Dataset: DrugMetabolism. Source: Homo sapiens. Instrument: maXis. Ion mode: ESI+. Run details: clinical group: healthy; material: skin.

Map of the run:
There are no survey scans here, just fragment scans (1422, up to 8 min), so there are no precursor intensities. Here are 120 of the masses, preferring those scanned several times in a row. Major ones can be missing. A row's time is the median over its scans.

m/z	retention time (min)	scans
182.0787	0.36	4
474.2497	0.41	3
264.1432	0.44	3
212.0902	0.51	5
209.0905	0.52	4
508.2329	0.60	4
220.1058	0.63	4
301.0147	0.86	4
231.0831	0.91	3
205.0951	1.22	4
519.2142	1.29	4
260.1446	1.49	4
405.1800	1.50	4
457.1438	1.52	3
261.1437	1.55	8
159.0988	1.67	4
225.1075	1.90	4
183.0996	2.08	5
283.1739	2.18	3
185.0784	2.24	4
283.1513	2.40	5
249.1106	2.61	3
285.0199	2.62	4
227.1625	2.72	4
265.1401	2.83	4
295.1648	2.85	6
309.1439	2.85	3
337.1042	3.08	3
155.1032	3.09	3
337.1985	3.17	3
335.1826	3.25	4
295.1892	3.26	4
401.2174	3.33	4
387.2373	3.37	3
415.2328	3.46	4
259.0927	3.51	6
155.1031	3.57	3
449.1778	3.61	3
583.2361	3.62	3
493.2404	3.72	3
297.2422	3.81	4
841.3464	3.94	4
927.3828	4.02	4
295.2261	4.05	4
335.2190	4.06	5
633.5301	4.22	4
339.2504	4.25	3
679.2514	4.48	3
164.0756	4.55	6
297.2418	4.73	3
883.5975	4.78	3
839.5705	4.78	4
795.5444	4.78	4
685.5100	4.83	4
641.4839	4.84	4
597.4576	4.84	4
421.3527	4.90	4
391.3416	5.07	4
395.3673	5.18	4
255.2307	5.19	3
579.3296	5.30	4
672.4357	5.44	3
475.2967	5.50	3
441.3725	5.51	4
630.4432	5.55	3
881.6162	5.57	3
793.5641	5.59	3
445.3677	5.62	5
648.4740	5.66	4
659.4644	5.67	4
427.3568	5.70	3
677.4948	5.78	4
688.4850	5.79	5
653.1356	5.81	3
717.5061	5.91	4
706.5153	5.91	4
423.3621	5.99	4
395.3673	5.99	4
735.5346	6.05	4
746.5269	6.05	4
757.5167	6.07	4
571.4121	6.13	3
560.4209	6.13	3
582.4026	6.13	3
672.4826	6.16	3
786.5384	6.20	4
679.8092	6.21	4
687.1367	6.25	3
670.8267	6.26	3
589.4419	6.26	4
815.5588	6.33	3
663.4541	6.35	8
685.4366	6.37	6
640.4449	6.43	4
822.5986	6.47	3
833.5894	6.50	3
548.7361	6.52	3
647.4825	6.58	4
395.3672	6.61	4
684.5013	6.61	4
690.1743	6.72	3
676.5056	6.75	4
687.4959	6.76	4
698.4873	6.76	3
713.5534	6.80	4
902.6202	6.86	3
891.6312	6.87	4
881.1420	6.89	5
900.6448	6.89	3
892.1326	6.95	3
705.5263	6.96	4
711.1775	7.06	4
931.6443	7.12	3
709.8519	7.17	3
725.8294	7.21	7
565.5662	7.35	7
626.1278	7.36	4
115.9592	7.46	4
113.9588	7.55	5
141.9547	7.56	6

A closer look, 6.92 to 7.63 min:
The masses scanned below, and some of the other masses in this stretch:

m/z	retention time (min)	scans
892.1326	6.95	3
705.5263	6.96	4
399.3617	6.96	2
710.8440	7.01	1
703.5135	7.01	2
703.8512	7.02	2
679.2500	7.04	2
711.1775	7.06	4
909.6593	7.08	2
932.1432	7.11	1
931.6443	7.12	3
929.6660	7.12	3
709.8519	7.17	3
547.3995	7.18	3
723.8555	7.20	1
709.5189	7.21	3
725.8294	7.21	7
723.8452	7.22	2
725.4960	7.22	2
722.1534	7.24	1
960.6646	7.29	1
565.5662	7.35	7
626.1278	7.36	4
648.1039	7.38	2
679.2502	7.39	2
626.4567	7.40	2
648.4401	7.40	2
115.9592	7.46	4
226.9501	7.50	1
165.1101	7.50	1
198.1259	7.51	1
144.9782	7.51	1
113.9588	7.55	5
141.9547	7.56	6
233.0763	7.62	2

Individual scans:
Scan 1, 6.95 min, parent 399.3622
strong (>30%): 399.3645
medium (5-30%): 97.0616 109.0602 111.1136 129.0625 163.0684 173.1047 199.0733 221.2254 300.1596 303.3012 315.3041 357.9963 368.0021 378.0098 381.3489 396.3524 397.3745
Best ion formula, uncertain: C28H47O+.

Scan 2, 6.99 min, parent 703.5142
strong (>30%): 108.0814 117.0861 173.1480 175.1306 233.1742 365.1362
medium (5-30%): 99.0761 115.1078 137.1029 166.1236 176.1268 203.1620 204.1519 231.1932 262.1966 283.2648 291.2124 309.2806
Low-mass fragments fit 166.1236 C10H16NO+, 108.0814 C7H10N+.

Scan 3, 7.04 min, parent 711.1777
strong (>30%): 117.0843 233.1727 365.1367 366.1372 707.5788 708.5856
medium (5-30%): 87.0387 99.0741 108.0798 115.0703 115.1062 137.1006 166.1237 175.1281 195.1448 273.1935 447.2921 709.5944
Low-mass fragments fit 166.1237 C10H16NO+.

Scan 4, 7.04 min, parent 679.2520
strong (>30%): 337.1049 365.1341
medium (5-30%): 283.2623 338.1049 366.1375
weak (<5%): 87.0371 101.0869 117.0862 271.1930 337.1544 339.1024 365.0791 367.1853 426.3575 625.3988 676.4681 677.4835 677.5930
Candidate ion formulas, none certain: C40H39O10+, score 0.15.

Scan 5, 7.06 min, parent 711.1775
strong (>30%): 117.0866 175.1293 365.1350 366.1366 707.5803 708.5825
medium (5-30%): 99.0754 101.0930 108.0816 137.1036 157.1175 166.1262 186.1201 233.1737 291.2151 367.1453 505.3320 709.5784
Low-mass fragments fit 108.0816 C7H10N+.

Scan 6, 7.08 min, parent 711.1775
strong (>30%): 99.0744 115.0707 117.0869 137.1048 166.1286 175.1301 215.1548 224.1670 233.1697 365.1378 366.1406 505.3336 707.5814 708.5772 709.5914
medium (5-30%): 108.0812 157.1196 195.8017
Low-mass fragments fit 108.0812 C7H10N+.

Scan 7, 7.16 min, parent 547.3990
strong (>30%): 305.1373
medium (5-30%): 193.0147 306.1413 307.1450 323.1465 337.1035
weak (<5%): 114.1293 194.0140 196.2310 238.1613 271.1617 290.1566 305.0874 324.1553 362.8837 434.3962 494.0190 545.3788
[M+H]+ of C33H54O6; a weak lead is Tris(2-ethylhexyl)trimellitate, CCCCC(CC)COC(=O)c1ccc(C(=O)OCC(CC)CCCC)c(C(=O)OCC(CC)CCCC)c1 or something close to it. This scan alone may not settle the call. Confidence 0.50.
Peaks:
- 323.1465 C17H23O6+
- 305.1373 C17H21O5+
Candidates for C33H54O6 [M+H]+, with the chance of each:
- Tris(2-ethylhexyl)trimellitate, CCCCC(CC)COC(=O)c1ccc(C(=O)OCC(CC)CCCC)c(C(=O)OCC(CC)CCCC)c1 (0.37)
- trioctyl benzene-1,2,4-tricarboxylate, CCCCCCCCOC(=O)c1ccc(C(=O)OCCCCCCCC)c(C(=O)OCCCCCCCC)c1 (0.22)
- CCCCCC(C)COC(=O)c1ccc(C(=O)OCCC(C)CCCC)c(C(=O)OCCCCC(C)CC)c1 (0.04)
- trioctan-2-yl benzene-1,2,4-tricarboxylate, CCCCCCC(C)OC(=O)c1ccc(C(=O)OC(C)CCCCCC)c(C(=O)OC(C)CCCCCC)c1 (0.03)
- something else (0.34)

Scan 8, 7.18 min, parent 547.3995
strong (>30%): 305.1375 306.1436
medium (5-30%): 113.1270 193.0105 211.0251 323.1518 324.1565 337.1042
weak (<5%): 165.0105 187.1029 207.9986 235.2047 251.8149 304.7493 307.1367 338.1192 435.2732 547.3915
Likely formula C33H54O6 ([M+H]+, ion C33H55O6+). Confidence 0.94. Likely class: Benzene and substituted derivatives.
Peaks:
- 547.3915 C33H55O6+ (precursor)
- 305.1375 C17H21O5+
- 193.0105 C9H5O5+

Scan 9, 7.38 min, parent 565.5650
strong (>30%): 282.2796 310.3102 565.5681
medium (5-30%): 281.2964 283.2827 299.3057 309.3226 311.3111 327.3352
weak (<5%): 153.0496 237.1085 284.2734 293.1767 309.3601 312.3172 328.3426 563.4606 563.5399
[M+H]+ of C36H72N2O2; probably N-[2-(hexadecanoylamino)ethyl]octadecanamide, CCCCCCCCCCCCCCCCCC(=O)NCCNC(=O)CCCCCCCCCCCCCCC or a near isomer. Confidence 0.72.
Peaks:
- 565.5681 C36H73N2O2+ (precursor)
- 327.3352 C20H43N2O+
- 310.3102 C20H40NO+
- 309.3226 C20H41N2+
- 299.3057 C18H39N2O+
- 282.2796 C18H36NO+
- 281.2964 C18H37N2+

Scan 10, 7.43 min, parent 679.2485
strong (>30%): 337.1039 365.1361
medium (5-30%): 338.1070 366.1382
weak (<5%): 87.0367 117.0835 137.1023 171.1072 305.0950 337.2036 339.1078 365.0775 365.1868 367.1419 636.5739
Candidate ion formulas, none certain: C26H49O16P2+, score 0.20.

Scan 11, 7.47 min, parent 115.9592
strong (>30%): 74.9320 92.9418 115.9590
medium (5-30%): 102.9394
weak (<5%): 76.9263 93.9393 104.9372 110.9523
Likely inorganic or metal-containing ion. Confidence 0.80.

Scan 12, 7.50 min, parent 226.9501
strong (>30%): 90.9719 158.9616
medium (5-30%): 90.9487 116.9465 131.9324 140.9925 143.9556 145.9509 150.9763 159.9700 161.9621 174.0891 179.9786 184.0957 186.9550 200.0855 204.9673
Likely salt cluster ion. Confidence 0.97.

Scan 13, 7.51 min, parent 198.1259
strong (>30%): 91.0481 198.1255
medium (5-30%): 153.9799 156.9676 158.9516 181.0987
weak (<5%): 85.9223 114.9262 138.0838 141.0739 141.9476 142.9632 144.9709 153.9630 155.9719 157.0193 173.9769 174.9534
The ion is C14H16N+. This scan alone may not settle the call.

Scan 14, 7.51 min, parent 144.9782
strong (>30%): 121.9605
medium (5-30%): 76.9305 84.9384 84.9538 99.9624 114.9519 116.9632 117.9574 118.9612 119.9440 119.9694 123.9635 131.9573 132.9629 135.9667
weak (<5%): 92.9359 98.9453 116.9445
Likely inorganic or metal-containing ion. Confidence 0.80.

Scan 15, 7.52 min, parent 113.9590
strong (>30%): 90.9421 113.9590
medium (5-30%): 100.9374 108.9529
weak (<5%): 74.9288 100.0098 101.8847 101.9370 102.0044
Likely inorganic or metal-containing ion. Confidence 0.80.

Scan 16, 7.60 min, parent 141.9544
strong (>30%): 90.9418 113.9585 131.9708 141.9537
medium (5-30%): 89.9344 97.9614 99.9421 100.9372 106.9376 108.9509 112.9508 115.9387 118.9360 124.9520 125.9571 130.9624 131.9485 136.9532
Likely inorganic or metal-containing ion. Confidence 0.80.

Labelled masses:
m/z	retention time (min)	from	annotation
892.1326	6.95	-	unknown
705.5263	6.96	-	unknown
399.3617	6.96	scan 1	tentatively C28H47O+
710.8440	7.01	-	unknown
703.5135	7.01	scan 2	unknown
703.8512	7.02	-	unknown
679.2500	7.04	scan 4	unknown
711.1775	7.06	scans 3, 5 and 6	unknown
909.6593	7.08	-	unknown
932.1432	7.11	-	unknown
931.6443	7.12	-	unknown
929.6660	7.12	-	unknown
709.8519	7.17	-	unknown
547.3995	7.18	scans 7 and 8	tentatively Tris(2-ethylhexyl)trimellitate or an isomer, C33H54O6 [M+H]+, usually a lab contaminant
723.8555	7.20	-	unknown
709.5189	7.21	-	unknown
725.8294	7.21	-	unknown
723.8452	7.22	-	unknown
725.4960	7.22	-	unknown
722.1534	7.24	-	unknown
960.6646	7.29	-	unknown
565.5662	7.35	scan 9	likely N-[2-(hexadecanoylamino)ethyl]octadecanamide or an isomer, C36H72N2O2 [M+H]+, usually a lab contaminant
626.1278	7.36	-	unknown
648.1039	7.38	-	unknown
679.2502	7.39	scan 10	unknown
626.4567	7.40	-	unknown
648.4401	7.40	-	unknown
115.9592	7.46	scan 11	probably an inorganic or metal-containing ion
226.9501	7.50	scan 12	probably a salt cluster ion
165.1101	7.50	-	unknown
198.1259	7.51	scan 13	probably C14H16N+
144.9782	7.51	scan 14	probably an inorganic or metal-containing ion
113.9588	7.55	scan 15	probably an inorganic or metal-containing ion
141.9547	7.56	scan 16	probably an inorganic or metal-containing ion
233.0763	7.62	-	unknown